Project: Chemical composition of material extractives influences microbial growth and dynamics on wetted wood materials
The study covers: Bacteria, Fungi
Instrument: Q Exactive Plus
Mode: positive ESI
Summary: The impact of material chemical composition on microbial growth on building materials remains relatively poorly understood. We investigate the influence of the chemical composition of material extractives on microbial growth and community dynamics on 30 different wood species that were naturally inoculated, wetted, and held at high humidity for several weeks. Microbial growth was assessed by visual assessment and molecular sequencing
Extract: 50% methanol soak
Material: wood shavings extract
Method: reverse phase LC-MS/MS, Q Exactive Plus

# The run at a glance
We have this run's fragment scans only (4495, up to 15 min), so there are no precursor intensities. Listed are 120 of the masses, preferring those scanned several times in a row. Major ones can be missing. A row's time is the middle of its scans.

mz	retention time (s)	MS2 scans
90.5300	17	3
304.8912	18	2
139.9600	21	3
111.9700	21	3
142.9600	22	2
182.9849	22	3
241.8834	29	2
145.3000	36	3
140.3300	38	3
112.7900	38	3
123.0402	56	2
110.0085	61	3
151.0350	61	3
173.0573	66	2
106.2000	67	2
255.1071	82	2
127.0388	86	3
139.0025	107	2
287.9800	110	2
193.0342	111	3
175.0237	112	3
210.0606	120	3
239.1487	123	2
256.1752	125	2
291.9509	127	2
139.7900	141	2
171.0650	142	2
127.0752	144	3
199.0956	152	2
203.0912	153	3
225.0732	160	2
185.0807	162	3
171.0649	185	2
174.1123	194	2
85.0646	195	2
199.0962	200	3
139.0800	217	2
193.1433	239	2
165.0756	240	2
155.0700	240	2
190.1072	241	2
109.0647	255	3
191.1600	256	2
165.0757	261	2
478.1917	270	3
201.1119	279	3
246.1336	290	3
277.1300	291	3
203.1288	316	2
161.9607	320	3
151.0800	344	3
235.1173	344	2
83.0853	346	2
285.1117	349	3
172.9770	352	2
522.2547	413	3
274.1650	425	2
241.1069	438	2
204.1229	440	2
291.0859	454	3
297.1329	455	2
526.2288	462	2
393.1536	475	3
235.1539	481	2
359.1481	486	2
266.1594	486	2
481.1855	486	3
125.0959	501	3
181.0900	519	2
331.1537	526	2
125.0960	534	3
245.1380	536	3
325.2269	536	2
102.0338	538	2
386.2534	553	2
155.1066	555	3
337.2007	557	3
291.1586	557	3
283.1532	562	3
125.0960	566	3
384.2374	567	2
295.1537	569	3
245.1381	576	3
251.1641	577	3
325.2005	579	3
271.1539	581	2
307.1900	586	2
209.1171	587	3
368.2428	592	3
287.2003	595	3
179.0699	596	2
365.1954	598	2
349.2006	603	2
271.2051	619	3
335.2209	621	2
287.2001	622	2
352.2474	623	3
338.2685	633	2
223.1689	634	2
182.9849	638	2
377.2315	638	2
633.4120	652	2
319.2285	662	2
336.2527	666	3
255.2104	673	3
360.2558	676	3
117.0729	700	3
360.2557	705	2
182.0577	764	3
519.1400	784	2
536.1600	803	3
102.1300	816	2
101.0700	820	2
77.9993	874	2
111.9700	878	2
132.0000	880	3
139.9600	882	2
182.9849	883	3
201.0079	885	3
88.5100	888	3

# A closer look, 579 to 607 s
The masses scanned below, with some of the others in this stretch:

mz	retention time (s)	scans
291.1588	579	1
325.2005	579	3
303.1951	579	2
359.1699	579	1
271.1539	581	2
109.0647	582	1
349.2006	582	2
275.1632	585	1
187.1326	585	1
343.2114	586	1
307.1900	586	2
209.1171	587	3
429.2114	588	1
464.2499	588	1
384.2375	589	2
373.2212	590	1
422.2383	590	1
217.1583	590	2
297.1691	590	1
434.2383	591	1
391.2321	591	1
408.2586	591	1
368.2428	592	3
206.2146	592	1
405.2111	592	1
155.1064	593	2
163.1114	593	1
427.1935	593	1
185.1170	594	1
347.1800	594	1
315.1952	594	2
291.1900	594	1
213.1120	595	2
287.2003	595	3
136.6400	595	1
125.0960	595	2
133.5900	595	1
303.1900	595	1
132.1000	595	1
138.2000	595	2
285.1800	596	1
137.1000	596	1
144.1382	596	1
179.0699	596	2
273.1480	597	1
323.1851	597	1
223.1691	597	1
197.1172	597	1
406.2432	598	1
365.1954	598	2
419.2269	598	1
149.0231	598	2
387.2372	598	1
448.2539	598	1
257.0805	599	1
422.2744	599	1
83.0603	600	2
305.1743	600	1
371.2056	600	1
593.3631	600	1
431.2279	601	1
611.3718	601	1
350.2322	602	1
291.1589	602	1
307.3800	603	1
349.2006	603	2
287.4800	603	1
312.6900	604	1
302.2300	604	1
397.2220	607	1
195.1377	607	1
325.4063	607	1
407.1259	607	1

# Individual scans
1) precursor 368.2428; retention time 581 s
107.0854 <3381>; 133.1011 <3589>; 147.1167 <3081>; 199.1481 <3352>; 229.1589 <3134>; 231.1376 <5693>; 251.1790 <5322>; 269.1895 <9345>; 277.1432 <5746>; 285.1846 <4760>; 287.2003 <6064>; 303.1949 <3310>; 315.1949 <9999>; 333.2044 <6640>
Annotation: Ion C20H34NO5+, likely [M+NH4]+ of C20H30O5; structure open.

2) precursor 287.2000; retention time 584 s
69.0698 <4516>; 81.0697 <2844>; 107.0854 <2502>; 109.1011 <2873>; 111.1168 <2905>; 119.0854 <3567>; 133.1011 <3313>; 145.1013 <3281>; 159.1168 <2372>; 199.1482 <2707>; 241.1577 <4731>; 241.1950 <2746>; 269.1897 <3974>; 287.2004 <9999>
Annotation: The ion is C19H27O2+.

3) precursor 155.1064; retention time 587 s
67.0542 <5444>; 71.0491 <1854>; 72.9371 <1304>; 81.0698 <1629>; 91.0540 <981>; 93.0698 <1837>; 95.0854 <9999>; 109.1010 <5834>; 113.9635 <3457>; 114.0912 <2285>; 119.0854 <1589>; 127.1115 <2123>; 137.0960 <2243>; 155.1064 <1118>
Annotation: The ion is C9H15O2+.
Possible structures (probability): 5-pentyl-3H-furan-2-one, CCCCCC1=CCC(=O)O1 as [M+H]+: 0.08 | 4-oxononanoic acid, CCCCCC(=O)CCC(=O)O as [M+H-H2O]+: 0.06 | other: 0.86

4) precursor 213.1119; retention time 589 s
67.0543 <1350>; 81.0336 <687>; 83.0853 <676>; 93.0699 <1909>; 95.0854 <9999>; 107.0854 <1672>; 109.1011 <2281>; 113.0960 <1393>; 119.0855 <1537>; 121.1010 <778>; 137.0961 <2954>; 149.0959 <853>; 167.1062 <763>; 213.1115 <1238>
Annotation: The ion is C11H17O4+.

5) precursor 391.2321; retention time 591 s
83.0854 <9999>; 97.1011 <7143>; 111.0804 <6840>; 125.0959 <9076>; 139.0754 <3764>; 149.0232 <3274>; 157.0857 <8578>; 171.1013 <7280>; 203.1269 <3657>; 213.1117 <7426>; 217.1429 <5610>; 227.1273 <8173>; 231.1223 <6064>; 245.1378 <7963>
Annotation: Ion formula probably C19H35O8+.

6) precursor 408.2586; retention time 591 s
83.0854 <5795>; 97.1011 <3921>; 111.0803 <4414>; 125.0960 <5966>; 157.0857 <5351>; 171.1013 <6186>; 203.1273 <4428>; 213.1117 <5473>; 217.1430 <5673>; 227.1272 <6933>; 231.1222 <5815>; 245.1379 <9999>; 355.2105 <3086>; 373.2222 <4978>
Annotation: Neutral losses: H2O + NH3 to 373.2222. Ion formula probably C19H38NO8+.

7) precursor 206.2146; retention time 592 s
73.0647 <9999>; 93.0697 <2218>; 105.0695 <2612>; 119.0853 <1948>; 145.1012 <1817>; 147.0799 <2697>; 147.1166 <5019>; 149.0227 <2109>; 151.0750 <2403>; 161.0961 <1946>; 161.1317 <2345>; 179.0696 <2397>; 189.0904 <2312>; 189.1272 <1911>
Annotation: No confident match or formula.

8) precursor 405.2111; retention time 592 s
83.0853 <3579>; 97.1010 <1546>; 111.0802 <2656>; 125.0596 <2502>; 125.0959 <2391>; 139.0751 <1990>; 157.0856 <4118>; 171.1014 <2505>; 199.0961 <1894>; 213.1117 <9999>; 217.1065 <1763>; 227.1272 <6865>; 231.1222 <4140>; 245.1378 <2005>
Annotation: Ion formula probably C19H33O9+.

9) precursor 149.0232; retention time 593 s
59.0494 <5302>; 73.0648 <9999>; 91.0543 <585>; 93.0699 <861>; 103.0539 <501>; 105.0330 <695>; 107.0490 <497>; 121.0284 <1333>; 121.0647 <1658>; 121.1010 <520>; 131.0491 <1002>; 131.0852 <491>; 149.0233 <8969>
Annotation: Neutral losses: CO to 121.0284. Ion formula probably C8H5O3+. This spectrum alone may not be enough to confirm it. Some main peaks are unassigned, so the spectrum may be mixed.

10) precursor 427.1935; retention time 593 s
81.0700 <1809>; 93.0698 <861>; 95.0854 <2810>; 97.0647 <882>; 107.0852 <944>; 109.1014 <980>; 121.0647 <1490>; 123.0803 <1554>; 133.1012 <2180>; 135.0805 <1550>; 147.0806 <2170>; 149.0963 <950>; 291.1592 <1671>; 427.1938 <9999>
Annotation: Ion formula probably C19H32NaO9+.

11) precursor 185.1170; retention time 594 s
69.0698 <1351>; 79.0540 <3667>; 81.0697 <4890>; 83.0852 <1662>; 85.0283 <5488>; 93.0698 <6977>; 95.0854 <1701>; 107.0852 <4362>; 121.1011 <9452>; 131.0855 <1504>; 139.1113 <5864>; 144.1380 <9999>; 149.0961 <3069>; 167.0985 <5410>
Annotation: Neutral losses: 2 H2O to 149.0961, CH2O2 to 139.1113, 3 H2O to 131.0855, CH2O2 + H2O to 121.1011. Ion C10H17O3+, likely [M+H]+ of C10H16O3; structure open.

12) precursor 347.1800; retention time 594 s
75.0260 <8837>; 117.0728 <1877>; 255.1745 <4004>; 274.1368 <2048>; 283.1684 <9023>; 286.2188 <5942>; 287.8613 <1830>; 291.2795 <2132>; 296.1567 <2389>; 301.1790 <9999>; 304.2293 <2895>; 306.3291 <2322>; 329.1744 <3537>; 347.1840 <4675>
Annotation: Not annotated.

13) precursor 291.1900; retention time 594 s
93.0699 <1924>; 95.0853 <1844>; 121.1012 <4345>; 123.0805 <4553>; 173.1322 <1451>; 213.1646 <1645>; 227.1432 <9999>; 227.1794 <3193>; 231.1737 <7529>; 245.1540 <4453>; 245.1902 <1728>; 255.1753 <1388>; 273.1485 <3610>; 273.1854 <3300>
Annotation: Small ions: 173.1322 C13H17+, 121.1012 C9H13+, 95.0853 C7H11+, 93.0699 C7H9+.

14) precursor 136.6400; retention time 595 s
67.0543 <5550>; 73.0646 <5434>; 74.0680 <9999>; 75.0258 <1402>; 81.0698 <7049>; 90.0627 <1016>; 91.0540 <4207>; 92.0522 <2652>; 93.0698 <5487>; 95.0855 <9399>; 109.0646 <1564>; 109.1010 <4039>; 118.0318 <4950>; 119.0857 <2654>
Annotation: Unknown.

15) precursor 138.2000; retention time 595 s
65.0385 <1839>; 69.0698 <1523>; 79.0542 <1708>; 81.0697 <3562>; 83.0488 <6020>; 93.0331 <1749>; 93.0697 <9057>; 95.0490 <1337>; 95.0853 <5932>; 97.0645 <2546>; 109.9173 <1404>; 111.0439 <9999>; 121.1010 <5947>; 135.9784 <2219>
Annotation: Unknown.

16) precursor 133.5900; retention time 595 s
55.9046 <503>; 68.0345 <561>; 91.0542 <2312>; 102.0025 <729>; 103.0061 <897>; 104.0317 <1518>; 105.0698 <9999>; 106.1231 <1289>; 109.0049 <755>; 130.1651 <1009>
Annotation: Unknown.

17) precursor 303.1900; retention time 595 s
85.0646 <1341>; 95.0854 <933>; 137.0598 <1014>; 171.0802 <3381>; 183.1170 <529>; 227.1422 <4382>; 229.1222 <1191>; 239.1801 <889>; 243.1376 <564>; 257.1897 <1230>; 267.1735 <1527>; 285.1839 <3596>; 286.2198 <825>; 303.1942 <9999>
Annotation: Small ions: 95.0854 C7H11+, 85.0646 C5H9O+.

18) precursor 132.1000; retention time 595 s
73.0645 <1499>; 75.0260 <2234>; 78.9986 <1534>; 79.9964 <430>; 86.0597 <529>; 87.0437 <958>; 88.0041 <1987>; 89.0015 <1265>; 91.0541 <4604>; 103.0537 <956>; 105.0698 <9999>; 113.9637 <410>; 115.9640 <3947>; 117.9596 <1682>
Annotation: Small ions: 87.0437 C4H7O2+, 86.0597 C4H8NO+, 73.0645 C4H9O+.

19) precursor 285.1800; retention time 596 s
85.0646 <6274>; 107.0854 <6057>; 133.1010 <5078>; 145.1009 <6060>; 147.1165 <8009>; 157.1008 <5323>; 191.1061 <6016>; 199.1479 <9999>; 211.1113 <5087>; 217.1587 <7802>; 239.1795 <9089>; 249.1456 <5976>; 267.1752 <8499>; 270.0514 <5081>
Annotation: Small ions: 147.1165 C11H15+, 133.1010 C10H13+, 107.0854 C8H11+, 85.0646 C5H9O+.

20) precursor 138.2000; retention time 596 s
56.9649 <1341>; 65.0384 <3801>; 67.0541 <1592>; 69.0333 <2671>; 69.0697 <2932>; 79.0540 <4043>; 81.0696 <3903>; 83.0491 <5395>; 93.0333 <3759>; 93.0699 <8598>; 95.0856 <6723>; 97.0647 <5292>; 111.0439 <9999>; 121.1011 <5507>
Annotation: Unknown.

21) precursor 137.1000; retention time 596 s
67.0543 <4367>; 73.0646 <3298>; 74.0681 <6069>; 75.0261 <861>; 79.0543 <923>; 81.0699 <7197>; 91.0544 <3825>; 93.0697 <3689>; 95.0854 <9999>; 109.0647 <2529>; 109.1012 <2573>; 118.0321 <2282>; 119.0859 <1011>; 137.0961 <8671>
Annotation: No annotation.

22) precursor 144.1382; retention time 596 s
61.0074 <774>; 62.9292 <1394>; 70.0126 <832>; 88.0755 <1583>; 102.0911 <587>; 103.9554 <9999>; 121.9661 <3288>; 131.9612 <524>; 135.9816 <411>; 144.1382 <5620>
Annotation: Neutral losses: C4H8 to 88.0755. Ion C8H18NO+, likely [M+H]+ of C8H17NO; structure open. Some main peaks are unassigned, so the spectrum may be mixed.

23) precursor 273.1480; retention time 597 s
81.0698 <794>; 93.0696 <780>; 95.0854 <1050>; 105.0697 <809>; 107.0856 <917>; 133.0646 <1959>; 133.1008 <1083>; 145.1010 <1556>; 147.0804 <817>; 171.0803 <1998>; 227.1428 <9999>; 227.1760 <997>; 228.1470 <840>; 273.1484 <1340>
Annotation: The ion is C17H21O3+.

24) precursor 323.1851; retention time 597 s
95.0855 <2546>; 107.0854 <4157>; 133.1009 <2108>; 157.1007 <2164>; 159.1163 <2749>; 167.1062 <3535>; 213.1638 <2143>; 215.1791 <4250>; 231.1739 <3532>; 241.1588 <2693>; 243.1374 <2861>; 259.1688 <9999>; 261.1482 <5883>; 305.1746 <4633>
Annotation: The ion is C18H27O5+.

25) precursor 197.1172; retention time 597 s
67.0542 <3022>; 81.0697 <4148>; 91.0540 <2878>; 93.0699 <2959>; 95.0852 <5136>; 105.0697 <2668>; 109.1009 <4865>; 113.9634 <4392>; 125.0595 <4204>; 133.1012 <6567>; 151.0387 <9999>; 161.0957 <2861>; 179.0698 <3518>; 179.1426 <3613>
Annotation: Neutral losses: 2 H2O to 161.0957, CH2O2 + H2O to 133.1012. The ion is C11H17O3+.

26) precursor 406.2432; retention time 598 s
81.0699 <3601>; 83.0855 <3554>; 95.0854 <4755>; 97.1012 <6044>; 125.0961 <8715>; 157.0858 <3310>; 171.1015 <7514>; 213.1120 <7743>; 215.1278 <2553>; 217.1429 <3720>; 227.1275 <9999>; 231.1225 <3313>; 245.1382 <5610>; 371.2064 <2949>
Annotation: Neutral losses: H2O + NH3 to 371.2064. Small ions: 171.1015 C9H15O3+, 125.0961 C8H13O+, 97.1012 C7H13+, 95.0854 C7H11+, 81.0699 C6H9+. Candidate ion formulas, none certain: C19H36NO8+, score 0.88. The first would be C19H32O8 as [M+NH4]+.

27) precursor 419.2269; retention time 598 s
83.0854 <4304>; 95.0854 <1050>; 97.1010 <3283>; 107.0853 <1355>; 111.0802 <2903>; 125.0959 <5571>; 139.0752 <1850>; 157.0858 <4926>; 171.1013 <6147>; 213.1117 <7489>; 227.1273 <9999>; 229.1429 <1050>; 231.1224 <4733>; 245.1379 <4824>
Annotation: Ion formula probably C20H35O9+.

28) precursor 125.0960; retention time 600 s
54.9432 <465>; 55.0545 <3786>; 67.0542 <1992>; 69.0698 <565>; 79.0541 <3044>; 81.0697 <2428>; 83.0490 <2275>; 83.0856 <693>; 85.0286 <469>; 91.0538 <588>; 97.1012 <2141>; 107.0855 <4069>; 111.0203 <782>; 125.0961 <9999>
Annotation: The ion is C8H13O+. Possibly formed in the source.

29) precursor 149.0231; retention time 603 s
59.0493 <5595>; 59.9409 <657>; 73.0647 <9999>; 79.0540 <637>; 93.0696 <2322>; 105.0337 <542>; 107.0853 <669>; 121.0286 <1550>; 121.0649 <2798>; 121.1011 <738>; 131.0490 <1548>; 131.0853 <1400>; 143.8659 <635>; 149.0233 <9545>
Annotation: Neutral losses: CO to 121.0286. Ion formula probably C8H5O3+. A better scan would help confirm this. Some main peaks are unassigned, so the spectrum may be mixed.

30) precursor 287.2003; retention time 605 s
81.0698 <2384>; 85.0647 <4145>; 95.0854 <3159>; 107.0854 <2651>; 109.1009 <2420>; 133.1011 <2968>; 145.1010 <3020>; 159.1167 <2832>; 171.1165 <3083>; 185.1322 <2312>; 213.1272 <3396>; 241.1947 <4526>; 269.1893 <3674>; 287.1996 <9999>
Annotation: The ion is C19H27O2+.

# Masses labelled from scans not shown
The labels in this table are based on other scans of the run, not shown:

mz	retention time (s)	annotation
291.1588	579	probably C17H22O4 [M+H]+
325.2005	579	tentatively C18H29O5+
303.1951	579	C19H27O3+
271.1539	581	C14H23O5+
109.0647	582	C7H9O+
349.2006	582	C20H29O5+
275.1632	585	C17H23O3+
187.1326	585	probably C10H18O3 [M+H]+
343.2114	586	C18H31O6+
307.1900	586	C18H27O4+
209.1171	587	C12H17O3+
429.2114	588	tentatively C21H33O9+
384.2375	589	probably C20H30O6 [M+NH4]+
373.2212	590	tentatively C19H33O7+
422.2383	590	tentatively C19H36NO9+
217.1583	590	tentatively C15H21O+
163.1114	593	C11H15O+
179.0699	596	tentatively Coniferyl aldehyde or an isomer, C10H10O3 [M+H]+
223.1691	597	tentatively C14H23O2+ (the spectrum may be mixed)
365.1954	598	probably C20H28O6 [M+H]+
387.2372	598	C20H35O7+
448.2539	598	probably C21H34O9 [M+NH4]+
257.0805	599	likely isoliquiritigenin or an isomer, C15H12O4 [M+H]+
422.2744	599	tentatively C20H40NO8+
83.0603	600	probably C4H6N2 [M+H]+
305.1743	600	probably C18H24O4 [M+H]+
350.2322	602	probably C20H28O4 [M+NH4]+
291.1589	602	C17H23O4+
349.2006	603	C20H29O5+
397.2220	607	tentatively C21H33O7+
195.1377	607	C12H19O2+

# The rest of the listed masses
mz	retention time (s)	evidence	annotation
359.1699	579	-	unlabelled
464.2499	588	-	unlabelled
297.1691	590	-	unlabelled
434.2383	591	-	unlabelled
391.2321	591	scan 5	tentatively C19H35O8+
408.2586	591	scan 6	tentatively C19H38NO8+
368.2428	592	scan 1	probably C20H30O5 [M+NH4]+
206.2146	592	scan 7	unlabelled
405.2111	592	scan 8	tentatively C19H33O9+
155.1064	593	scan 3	C9H15O2+
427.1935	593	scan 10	tentatively C19H32NaO9+
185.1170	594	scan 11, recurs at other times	probably C10H16O3 [M+H]+ (perhaps background, or a peak's tail)
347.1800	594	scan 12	unlabelled
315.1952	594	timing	probably [M+H-2H2O]+ of the molecule that gives 368.2428 (C20H30O5)
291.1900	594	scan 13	unlabelled
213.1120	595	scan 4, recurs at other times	C11H17O4+ (perhaps background, or a peak's tail)
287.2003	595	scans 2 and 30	C19H27O2+
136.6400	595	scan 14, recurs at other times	unlabelled (perhaps background, or a peak's tail)
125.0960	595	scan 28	C8H13O+
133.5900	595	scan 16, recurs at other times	unlabelled (perhaps background, or a peak's tail)
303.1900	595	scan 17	unlabelled
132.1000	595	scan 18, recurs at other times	unlabelled (perhaps background, or a peak's tail)
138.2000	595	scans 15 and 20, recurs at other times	unlabelled (perhaps background, or a peak's tail)
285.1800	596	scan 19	unlabelled
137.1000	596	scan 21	unlabelled
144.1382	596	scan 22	probably C8H17NO [M+H]+ (the spectrum may be mixed)
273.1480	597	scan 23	C17H21O3+
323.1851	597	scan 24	C18H27O5+
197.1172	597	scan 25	C11H17O3+
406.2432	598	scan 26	unlabelled
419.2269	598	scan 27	tentatively C20H35O9+
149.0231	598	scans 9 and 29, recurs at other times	tentatively C8H5O3+ (the spectrum may be mixed) (perhaps background, or a peak's tail)
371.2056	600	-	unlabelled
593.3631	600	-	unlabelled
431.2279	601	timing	probably [M+H]+ of the molecule that gives 448.2539 (C21H34O9)
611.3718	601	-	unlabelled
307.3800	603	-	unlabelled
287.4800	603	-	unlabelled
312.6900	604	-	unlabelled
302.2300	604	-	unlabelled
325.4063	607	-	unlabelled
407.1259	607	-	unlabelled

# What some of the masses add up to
- At 592 s, 2 masses probably come from one molecule, C20H30O5: 368.2428 [M+NH4]+ and 315.1952 [M+H-2H2O]+.
- At 598 s, 2 masses probably come from one molecule, C21H34O9: 448.2539 [M+NH4]+ and 431.2279 [M+H]+.